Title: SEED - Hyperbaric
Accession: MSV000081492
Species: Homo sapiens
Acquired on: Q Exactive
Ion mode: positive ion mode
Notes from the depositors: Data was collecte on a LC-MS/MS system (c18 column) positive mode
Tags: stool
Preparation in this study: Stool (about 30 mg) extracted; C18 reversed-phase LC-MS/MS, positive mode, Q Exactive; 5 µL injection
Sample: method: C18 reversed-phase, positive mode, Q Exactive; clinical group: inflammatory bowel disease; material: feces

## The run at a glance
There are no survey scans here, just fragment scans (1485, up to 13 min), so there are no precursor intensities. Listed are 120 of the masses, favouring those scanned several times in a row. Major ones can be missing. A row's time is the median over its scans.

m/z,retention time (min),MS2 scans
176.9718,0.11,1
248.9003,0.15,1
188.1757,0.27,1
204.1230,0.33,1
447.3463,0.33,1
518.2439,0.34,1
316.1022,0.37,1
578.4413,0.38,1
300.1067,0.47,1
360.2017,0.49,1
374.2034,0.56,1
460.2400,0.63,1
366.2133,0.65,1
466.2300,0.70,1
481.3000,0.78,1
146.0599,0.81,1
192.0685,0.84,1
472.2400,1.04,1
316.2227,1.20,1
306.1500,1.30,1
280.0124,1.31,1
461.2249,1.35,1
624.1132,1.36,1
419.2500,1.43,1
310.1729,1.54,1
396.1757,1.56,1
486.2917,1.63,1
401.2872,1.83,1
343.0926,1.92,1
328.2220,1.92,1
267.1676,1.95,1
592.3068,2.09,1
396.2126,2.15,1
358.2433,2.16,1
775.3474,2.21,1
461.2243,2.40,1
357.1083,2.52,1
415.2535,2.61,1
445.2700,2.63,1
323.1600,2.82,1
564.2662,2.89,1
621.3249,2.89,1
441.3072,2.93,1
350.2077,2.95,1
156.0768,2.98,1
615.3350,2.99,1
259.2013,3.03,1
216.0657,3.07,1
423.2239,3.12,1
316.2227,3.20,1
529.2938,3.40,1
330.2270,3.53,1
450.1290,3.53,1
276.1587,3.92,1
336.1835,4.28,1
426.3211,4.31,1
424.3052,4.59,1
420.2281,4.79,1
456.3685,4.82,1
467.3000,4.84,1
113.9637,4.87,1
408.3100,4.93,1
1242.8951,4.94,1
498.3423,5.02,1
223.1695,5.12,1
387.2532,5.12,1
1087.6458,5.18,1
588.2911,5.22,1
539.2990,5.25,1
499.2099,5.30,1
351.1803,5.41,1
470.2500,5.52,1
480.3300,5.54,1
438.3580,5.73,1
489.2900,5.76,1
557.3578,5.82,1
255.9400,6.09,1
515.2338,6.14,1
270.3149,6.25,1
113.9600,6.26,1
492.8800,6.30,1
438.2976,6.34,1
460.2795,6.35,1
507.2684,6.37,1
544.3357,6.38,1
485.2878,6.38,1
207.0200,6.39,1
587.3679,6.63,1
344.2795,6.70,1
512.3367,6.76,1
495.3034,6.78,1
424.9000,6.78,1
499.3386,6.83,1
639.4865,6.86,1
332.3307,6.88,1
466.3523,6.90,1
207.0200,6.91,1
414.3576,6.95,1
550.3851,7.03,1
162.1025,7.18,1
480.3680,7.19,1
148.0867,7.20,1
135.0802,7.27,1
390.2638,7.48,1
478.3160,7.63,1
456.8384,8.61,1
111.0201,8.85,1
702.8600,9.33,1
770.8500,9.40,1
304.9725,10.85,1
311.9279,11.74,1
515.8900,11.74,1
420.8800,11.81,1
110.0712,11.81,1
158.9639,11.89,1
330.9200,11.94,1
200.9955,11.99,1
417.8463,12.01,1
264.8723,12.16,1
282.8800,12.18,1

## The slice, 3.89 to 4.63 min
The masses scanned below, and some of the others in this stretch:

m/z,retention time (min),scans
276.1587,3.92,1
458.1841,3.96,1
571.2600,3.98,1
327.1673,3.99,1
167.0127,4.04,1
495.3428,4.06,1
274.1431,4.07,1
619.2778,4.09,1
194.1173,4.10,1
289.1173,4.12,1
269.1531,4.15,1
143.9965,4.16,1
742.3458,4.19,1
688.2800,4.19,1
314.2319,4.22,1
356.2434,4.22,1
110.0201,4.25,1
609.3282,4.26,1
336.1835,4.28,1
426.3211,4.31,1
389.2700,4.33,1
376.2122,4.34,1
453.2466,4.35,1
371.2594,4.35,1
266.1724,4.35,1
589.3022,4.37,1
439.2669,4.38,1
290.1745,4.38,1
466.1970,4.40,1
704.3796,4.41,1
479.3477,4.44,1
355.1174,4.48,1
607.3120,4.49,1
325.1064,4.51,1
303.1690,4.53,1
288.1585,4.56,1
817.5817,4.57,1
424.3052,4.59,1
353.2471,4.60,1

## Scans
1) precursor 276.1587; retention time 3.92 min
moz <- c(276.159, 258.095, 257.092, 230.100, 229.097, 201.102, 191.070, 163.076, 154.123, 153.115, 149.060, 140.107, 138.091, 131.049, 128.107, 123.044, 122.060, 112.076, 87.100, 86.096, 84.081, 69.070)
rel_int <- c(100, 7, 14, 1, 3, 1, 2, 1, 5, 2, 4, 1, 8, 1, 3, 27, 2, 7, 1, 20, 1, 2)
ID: Likely formula C16H21NO3 ([M+H]+, ion C16H22NO3+).
Chance of each structure for C16H21NO3 [M+H]+: O=C(C=CCCc1ccc(O)c(O)c1)N1CCCCC1 (in silico) (15%); something else (85%)
Peak assignments: 276.159 C16H22NO3+ precursor; 191.070 C11H11O3+ (loss of C5H11N); 154.123 C9H16NO+ (loss of C7H6O2); 149.060 C9H9O2+ (loss of C7H13NO); 138.091 C8H12NO+ (loss of C8H10O2); 128.107 C7H14NO+ (loss of C9H8O2); 123.044 C7H7O2+ (loss of C9H15NO); 122.060 C7H8NO+ (loss of C9H14O2); 112.076 C6H10NO+ (loss of C10H12O2); 86.096 C5H12N+ (loss of C11H10O3); 84.081 C5H10N+ (loss of C11H12O3); 69.070 C5H9+

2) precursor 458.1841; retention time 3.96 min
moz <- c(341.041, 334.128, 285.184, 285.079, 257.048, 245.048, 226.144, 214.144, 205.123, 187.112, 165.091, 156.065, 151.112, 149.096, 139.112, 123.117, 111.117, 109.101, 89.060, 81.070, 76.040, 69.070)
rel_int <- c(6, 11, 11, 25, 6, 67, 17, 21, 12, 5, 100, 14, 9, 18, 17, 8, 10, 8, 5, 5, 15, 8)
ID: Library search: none. Formula candidates: C21H32NO8S+, score 0.75. Under C21H32NO8S+: peaks explained: 334.128 C17H20NO6+, 285.184 C19H25O2+, 285.079 C13H17O5S+, 257.048 C11H13O5S+, 245.048 C10H13O5S+, 226.144 C12H20NO3+, 214.144 C11H20NO3+, 205.123 C13H17O2+, 187.112 C13H15O+, 165.091 C10H13O2+, 156.065 C7H10NO3+, 151.112 C10H15O+, 149.096 C10H13O+, 139.112 C9H15O+, 123.117 C9H15+, 111.117 C8H15+, 109.101 C8H13+, 89.060 C4H9O2+, 81.070 C6H9+, 69.070 C5H9+.

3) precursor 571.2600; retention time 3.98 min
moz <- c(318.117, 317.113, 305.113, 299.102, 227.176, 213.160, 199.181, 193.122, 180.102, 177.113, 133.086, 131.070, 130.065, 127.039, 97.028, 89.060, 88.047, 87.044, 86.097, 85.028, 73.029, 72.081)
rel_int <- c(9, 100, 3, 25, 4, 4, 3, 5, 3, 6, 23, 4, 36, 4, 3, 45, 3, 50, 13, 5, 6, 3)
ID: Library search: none. No formula scored well. Fragments with one fitting formula: 133.086 C6H13O3+, 130.065 C9H8N+, 89.060 C4H9O2+, 87.044 C4H7O2+, 86.097 C5H12N+, 85.028 C4H5O2+, 73.029 C3H5O2+.

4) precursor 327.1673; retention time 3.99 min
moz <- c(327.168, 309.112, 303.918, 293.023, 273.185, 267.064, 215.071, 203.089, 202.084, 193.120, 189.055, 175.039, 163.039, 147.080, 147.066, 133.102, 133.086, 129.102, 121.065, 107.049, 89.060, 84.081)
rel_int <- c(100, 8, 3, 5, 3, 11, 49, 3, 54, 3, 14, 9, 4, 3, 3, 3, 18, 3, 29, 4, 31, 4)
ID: Best ion formula, uncertain: C17H24N2NaO3+. This scan alone may not settle the call.
Peak assignments: 327.168 C17H24N2NaO3+ precursor; 215.071 C13H11O3+; 202.084 C10H13NNaO2+ (loss of C7H11NO); 193.120 C10H18NaO2+ (loss of C7H6N2O); 189.055 C11H9O3+ (loss of C6H15N2Na); 175.039 C10H7O3+ (loss of C7H17N2Na); 163.039 C9H7O3+ (loss of C8H17N2Na); 147.080 C10H11O+ (loss of C7H13N2NaO2); 133.102 C10H13+ (loss of C7H11N2NaO3); 129.102 C6H13N2O+ (loss of C11H11NaO2); 121.065 C8H9O+; 107.049 C7H7O+; 84.081 C5H10N+

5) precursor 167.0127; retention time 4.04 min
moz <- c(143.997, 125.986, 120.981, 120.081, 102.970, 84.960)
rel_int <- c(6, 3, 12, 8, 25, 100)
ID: Reads as inorganic or metal-containing ion.

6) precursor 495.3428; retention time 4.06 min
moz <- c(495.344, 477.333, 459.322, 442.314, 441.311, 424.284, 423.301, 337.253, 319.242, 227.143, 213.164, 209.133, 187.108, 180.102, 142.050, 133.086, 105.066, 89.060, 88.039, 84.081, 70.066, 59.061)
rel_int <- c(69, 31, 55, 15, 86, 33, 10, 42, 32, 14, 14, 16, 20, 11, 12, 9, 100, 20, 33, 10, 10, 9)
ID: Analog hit: Ser-CA | CC(CCC(=O)NC(CO)C(=O)O)C1CCC2C3C(O)CC4CC(O)CCC4(C)C3CC(O)C12C | [M+H]+ | delta -0.9840 | +HN -O. That gives C27H46N2O6 ([M+H]+). The link is tentative.
Peak assignments: 495.344 C27H47N2O6+ precursor; 477.333 C27H45N2O5+ (loss of H2O); 459.322 C27H43N2O4+ (loss of 2 H2O); 441.311 C27H41N2O3+ (loss of 3 H2O); 424.284 C27H38NO3+; 423.301 C27H39N2O2+; 337.253 C24H33O+; 319.242 C24H31+; 227.143 C16H19O+; 213.164 C16H21+; 209.133 C16H17+; 187.108 C8H15N2O3+; 105.066 C3H9N2O2+; 88.039 C3H6NO2+; 84.081 C5H10N+

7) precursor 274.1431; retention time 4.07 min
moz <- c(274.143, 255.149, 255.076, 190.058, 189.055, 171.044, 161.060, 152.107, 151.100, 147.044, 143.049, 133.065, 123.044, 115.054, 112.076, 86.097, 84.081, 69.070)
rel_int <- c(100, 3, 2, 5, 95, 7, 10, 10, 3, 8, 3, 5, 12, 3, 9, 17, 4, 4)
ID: Tentatively O=C(C=CC=Cc1ccc(O)c(O)c1)N1CCCCC1 (C16H19NO3, [M+H]+). Likely class: Piperidines.
Chance of each structure for C16H19NO3 [M+H]+: O=C(C=CC=Cc1ccc(O)c(O)c1)N1CCCCC1 (66%); something else (34%)
Peak assignments: 274.143 C16H20NO3+ precursor; 189.055 C11H9O3+ (loss of C5H11N); 171.044 C11H7O2+ (loss of C5H13NO); 161.060 C10H9O2+ (loss of C6H11NO); 152.107 C9H14NO+ (loss of C7H6O2); 147.044 C9H7O2+ (loss of C7H13NO); 133.065 C9H9O+ (loss of C7H11NO2); 123.044 C7H7O2+ (loss of C9H13NO); 112.076 C6H10NO+ (loss of C10H10O2); 86.097 C5H12N+ (loss of C11H8O3); 84.081 C5H10N+ (loss of C11H10O3); 69.070 C5H9+

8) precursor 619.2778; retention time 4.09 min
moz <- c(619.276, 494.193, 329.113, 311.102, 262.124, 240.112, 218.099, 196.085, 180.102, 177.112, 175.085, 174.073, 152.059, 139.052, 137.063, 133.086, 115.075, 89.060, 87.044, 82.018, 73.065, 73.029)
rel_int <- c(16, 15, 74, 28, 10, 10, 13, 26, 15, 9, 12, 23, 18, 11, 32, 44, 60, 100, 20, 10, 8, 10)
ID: Likely formula C33H38N4O8 ([M+H]+, ion C33H39N4O8+). Likely class: Tetrapyrroles and derivatives. This scan alone may not settle the call.
Peak assignments: 619.276 C33H39N4O8+ precursor; 494.193 C26H28N3O7+ (loss of C7H11NO); 329.113 C17H17N2O5+; 311.102 C17H15N2O4+; 180.102 C10H14NO2+; 115.075 C6H11O2+; 87.044 C4H7O2+; 73.065 C4H9O+; 73.029 C3H5O2+

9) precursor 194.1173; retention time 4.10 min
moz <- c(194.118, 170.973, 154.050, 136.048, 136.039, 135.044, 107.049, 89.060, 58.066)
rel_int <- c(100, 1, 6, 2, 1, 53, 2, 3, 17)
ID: Tentatively (4-carboxyphenyl)methyl-trimethylazanium, C[N+](C)(C)Cc1ccc(C(=O)O)cc1 (C11H16NO2, [M]+).
Chance of each structure for C11H16NO2 [M]+: (4-carboxyphenyl)methyl-trimethylazanium, C[N+](C)(C)Cc1ccc(C(=O)O)cc1 (57%); (3-carboxyphenyl)methyl-trimethylazanium, C[N+](C)(C)Cc1cccc(C(=O)O)c1 (6%); something else (37%)
Peak assignments: 194.118 C11H16NO2+ precursor; 135.044 C8H7O2+ (loss of C3H9N); 58.066 C3H8N+ (loss of C8H8O2)

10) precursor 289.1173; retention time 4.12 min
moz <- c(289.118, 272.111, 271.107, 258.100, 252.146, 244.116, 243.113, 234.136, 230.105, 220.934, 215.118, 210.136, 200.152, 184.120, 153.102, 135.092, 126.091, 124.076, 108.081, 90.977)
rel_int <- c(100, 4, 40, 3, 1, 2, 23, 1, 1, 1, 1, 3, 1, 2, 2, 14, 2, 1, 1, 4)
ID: Likely formula C15H16N2O4 ([M+H]+, ion C15H17N2O4+). Likely class: Organooxygen compounds.
Peak assignments: 289.118 C15H17N2O4+ precursor; 271.107 C15H15N2O3+ (loss of H2O); 243.113 C14H15N2O2+ (loss of CH2O2); 153.102 C8H13N2O+ (loss of C7H4O3); 135.092 C8H11N2+ (loss of C7H6O4); 126.091 C7H12NO+ (loss of C8H5NO3)

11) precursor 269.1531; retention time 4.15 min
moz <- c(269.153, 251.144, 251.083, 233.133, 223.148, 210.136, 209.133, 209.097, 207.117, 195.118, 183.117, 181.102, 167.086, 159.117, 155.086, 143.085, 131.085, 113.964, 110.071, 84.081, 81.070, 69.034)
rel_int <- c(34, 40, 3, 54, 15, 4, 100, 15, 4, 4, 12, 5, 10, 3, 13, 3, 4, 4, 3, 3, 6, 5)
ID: Composition C18H21O2+; not identified further.
Peak assignments: 269.153 C18H21O2+ precursor; 251.144 C18H19O+ (loss of H2O); 233.133 C18H17+ (loss of 2 H2O); 223.148 C17H19+ (loss of CH2O2); 209.133 C16H17+ (loss of C2H4O2); 209.097 C15H13O+ (loss of C3H8O); 207.117 C16H15+ (loss of C2H6O2); 183.117 C14H15+ (loss of C4H6O2); 181.102 C14H13+ (loss of C4H8O2); 167.086 C13H11+ (loss of C5H10O2); 155.086 C12H11+ (loss of C6H10O2); 131.085 C10H11+ (loss of C8H10O2); 81.070 C6H9+ (loss of C12H12O2); 69.034 C4H5O+

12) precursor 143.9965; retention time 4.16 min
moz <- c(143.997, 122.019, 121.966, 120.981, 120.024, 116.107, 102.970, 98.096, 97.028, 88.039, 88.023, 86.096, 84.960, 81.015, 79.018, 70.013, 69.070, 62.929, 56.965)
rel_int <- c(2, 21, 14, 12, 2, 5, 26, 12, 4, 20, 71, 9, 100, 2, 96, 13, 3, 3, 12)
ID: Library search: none. No formula scored well. Fragments with one fitting formula: 79.018 C5H3O+.

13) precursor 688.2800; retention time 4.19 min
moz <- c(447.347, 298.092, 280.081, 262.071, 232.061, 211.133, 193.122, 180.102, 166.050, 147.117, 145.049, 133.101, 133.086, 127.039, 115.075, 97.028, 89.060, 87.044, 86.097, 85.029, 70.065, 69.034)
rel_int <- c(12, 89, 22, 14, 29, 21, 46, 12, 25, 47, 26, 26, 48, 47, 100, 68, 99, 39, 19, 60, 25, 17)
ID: Best ion formula, uncertain: C31H46NO16+.
Peak assignments: 298.092 C13H16NO7+; 280.081 C13H14NO6+; 262.071 C13H12NO5+; 232.061 C12H10NO4+; 211.133 C12H19O3+; 193.122 C12H17O2+; 180.102 C10H14NO2+; 166.050 C8H8NO3+; 147.117 C11H15+; 145.049 C6H9O4+; 133.101 C10H13+; 133.086 C6H13O3+; 127.039 C6H7O3+; 115.075 C6H11O2+; 97.028 C5H5O2+; 89.060 C4H9O2+; 87.044 C4H7O2+; 85.029 C4H5O2+; 69.034 C4H5O+

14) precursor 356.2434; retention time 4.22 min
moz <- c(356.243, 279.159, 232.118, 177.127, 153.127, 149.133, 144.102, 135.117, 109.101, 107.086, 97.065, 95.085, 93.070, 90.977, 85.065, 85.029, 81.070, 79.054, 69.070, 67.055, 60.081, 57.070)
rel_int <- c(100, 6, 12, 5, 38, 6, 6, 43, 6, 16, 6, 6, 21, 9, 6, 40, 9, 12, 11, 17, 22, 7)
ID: Level 3: CAR 12:2;O | C19H33NO5 | [M+H]+.
Peak assignments: 356.243 C19H34NO5+ precursor; 279.159 C16H23O4+; 232.118 C10H18NO5+ (loss of C9H16); 177.127 C12H17O+ (loss of C7H17NO4); 153.127 C10H17O+; 149.133 C11H17+; 144.102 C7H14NO2+; 135.117 C10H15+; 109.101 C8H13+; 107.086 C8H11+; 97.065 C6H9O+; 95.085 C7H11+; 93.070 C7H9+; 85.065 C5H9O+; 85.029 C4H5O2+; 81.070 C6H9+; 79.054 C6H7+; 69.070 C5H9+; 67.055 C5H7+; 60.081 C3H10N+; 57.070 C4H9+

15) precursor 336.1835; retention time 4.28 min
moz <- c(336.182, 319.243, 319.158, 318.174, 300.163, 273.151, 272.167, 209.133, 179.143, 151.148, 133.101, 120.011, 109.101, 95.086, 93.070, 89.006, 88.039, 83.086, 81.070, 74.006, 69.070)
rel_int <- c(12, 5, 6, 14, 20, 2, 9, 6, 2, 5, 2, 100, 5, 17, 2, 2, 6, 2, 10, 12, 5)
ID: Best ion formula, uncertain: C15H30NO5S+.
Peak assignments: 336.182 C15H30NO5S+ precursor; 319.158 C15H27O5S+ (loss of NH3); 318.174 C15H28NO4S+ (loss of H2O); 300.163 C15H26NO3S+ (loss of 2 H2O); 272.167 C14H26NO2S+ (loss of CH2O2 + H2O); 151.148 C11H19+ (loss of C4H11NO5S); 120.011 C3H6NO2S+; 109.101 C8H13+; 95.086 C7H11+; 88.039 C3H6NO2+; 81.070 C6H9+; 74.006 C2H4NS+; 69.070 C5H9+

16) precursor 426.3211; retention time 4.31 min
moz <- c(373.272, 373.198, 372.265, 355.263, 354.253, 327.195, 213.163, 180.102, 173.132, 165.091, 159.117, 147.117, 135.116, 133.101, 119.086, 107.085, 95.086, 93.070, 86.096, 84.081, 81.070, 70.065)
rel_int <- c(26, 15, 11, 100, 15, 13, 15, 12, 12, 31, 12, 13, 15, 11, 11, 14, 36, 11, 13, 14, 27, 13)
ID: Likely formula C24H40O5 ([M+NH4]+, ion C24H44NO5+). Likely class: Steroids and steroid derivatives.
Chance of each structure for C24H40O5 [M+NH4]+: 3alpha,11beta,12beta-Trihydroxy-5beta-cholan-24-oic Acid, CC(CCC(=O)O)C1CCC2C3CCC4CC(O)CCC4(C)C3C(O)C(O)C12C (6%); CC(CCC(=O)O)C1CCC2C3C(O)CC4CC(O)CCC4(C)C3C(O)CC12C (6%); cholic acid, CC(CCC(=O)O)C1CCC2C3C(O)CC4CC(O)CCC4(C)C3CC(O)C12C (5%); CC(CCC(=O)O)C1CCC2C3C(CCC12C)C1(C)CCC(O)CC1CC3(O)O (5%); CC(CCC(=O)O)C1CC(O)C2C3CCC4CC(O)CCC4(C)C3C(O)CC12C (4%); something else (74%)
Peak assignments: 372.265 C24H36O3+•; 355.263 C24H35O2+; 213.163 C16H21+; 180.102 C10H14NO2+; 173.132 C13H17+; 165.091 C10H13O2+; 159.117 C12H15+; 147.117 C11H15+; 135.116 C10H15+; 133.101 C10H13+; 119.086 C9H11+; 107.085 C8H11+; 95.086 C7H11+; 93.070 C7H9+; 81.070 C6H9+

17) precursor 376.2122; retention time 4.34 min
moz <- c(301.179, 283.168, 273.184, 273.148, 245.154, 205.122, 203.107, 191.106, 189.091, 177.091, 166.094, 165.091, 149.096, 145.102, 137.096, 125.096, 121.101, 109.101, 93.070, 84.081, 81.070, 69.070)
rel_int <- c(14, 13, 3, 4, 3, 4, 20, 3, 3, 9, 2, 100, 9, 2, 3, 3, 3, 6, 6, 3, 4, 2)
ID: Composition C21H30NO5+; not identified further.
Peak assignments: 301.179 C19H25O3+ (loss of C2H5NO2); 283.168 C19H23O2+ (loss of C2H7NO3); 203.107 C13H15O2+ (loss of C8H15NO3); 177.091 C11H13O2+ (loss of C10H17NO3); 165.091 C10H13O2+; 149.096 C10H13O+; 109.101 C8H13+; 93.070 C7H9+

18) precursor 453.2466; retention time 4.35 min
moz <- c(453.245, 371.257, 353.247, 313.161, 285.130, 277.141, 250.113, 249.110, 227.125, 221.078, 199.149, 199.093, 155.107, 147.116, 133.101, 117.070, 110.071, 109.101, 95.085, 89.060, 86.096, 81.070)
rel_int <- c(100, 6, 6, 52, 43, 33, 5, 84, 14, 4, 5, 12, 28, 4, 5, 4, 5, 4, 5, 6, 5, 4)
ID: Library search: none. No formula scored well. Fragments with one fitting formula: 155.107 C9H15O2+, 133.101 C10H13+, 110.071 C5H8N3+, 95.085 C7H11+, 89.060 C4H9O2+, 86.096 C5H12N+, 81.070 C6H9+.

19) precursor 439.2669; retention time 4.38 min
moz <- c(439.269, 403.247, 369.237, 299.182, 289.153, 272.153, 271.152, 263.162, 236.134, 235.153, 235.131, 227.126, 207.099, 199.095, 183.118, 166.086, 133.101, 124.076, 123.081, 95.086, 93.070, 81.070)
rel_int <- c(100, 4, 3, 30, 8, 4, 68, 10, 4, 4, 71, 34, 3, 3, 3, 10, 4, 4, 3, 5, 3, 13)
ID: Best ion formula, uncertain: C24H39O7+. This spectrum alone may not be enough to confirm it.

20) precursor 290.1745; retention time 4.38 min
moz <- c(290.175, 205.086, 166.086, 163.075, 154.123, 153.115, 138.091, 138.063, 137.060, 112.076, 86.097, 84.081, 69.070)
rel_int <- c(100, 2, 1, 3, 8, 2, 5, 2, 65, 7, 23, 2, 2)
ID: Composition C17H24NO3+; not identified further. Likely class: Phenols.
Peak assignments: 290.175 C17H24NO3+ precursor; 163.075 C10H11O2+ (loss of C7H13NO); 154.123 C9H16NO+ (loss of C8H8O2); 138.091 C8H12NO+ (loss of C9H12O2); 137.060 C8H9O2+ (loss of C9H15NO); 112.076 C6H10NO+ (loss of C11H14O2); 86.097 C5H12N+

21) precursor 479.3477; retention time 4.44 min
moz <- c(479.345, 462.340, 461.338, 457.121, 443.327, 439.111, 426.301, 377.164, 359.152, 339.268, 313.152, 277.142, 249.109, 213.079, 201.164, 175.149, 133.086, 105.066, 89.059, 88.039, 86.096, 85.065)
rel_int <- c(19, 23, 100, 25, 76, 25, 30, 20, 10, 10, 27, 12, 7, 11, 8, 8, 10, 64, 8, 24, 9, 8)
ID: Likely formula C27H46N2O5 ([M+H]+, ion C27H47N2O5+). Likely class: Steroids and steroid derivatives.
Chance of each structure for C27H46N2O5 [M+H]+: CC(NC(=O)CCC(C)C1CCC2C3C(O)CC4CC(O)CCC4(C)C3CCC12C)C(=O)NO (6%); CC(CCC(=O)NCCC(=O)NO)C1CCC2C3C(O)CC4CC(O)CCC4(C)C3CCC12C (5%); CC(CCC(=O)NC(CO)C(N)=O)C1CCC2C3C(O)CC4CC(O)CCC4(C)C3CCC12C (in silico) (4%); something else (85%)
Peak assignments: 479.345 C27H47N2O5+ precursor; 461.338 C27H45N2O4+ (loss of H2O); 443.327 C27H43N2O3+ (loss of 2 H2O); 426.301 C27H40NO3+ (loss of 2 H2O + NH3); 339.268 C24H35O+; 213.079 C13H11NO2+•; 201.164 C15H21+; 175.149 C13H19+; 105.066 C3H9N2O2+; 88.039 C3H6NO2+; 86.096 C5H12N+; 85.065 C5H9O+

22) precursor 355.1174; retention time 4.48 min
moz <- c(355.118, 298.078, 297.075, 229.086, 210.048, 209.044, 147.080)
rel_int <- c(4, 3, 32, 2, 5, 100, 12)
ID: Likely formula C20H18O6 ([M+H]+, ion C20H19O6+). Likely class: Coumarins and derivatives.
Peak assignments: 355.118 C20H19O6+ precursor; 297.075 C17H13O5+ (loss of C3H6O); 209.044 C10H9O5+ (loss of C10H10O); 147.080 C10H11O+

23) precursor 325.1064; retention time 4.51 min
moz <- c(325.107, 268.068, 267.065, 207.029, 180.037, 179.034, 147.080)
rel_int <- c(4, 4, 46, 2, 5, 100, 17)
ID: Likely formula C19H16O5 ([M+H]+, ion C19H17O5+). Likely class: Coumarins and derivatives.
Chance of each structure for C19H16O5 [M+H]+: 6-hydroxywarfarin, CC(=O)CC(c1ccccc1)c1c(O)c2cc(O)ccc2oc1=O (46%); 7-Hydroxywarfarin, CC(=O)CC(c1ccccc1)c1c(O)c2ccc(O)cc2oc1=O (25%); R-8-Hydroxywarfarin, CC(=O)CC(c1ccccc1)c1c(O)c2cccc(O)c2oc1=O (17%); something else (12%)
Peak assignments: 325.107 C19H17O5+ precursor; 267.065 C16H11O4+ (loss of C3H6O); 179.034 C9H7O4+ (loss of C10H10O); 147.080 C10H11O+ (loss of C9H6O4)

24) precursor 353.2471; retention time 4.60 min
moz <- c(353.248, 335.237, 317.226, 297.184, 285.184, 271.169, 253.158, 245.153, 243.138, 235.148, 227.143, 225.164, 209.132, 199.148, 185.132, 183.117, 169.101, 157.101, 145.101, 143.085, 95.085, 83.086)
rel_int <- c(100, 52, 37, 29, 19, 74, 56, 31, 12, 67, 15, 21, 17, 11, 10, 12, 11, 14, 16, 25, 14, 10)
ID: Composition C24H33O2+; not identified further. Likely class: Steroids and steroid derivatives.
Peak assignments: 353.248 C24H33O2+ precursor; 335.237 C24H31O+ (loss of H2O); 317.226 C24H29+ (loss of 2 H2O); 297.184 C20H25O2+ (loss of C4H8); 285.184 C19H25O2+ (loss of C5H8); 271.169 C18H23O2+ (loss of C6H10); 253.158 C18H21O+ (loss of C6H12O); 245.153 C16H21O2+ (loss of C8H12); 243.138 C16H19O2+ (loss of C8H14); 235.148 C18H19+ (loss of C6H14O2); 227.143 C16H19O+ (loss of C8H14O); 225.164 C17H21+ (loss of C7H12O2); 209.132 C16H17+ (loss of C8H16O2); 199.148 C15H19+ (loss of C9H14O2); 185.132 C14H17+ (loss of C10H16O2); 183.117 C14H15+ (loss of C10H18O2); 169.101 C13H13+ (loss of C11H20O2); 157.101 C12H13+ (loss of C12H20O2); 145.101 C11H13+; 143.085 C11H11+; 95.085 C7H11+; 83.086 C6H11+

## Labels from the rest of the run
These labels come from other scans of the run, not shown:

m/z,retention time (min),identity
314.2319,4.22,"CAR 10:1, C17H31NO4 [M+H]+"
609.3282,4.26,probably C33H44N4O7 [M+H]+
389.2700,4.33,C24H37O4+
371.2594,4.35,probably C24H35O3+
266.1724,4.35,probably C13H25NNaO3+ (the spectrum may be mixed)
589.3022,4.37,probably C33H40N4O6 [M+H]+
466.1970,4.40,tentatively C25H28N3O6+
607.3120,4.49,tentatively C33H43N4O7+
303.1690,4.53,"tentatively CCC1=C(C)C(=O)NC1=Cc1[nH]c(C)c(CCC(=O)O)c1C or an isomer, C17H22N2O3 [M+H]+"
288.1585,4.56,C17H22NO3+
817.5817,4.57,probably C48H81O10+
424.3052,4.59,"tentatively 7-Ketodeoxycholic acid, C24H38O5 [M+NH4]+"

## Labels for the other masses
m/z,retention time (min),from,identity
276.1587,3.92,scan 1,probably C16H21NO3 [M+H]+
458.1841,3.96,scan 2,no label
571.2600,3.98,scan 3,no label
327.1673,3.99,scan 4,tentatively C17H24N2NaO3+
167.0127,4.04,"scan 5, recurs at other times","probably an inorganic or metal-containing ion (perhaps background, or a peak's tail)"
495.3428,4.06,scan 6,probably C27H46N2O6 [M+H]+
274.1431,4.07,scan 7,"tentatively O=C(C=CC=Cc1ccc(O)c(O)c1)N1CCCCC1, C16H19NO3 [M+H]+"
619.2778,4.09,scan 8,probably C33H38N4O8 [M+H]+
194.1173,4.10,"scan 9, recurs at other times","tentatively (4-carboxyphenyl)methyl-trimethylazanium, C11H16NO2 [M]+, usually a lab contaminant (perhaps background, or a peak's tail)"
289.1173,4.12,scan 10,probably C15H16N2O4 [M+H]+
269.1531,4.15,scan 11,C18H21O2+
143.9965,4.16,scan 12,no label
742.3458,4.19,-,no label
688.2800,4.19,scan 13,tentatively C31H46NO16+
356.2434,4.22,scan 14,"CAR 12:2;O, C19H33NO5 [M+H]+"
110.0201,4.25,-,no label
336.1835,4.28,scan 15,tentatively C15H30NO5S+
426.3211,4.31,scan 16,probably C24H40O5 [M+NH4]+
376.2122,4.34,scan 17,C21H30NO5+
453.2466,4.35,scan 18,no label
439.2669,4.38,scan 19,tentatively C24H39O7+
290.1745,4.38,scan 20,C17H24NO3+
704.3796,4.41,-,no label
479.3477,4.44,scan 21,probably C27H46N2O5 [M+H]+
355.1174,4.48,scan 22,probably C20H18O6 [M+H]+
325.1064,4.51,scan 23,probably C19H16O5 [M+H]+
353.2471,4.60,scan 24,C24H33O2+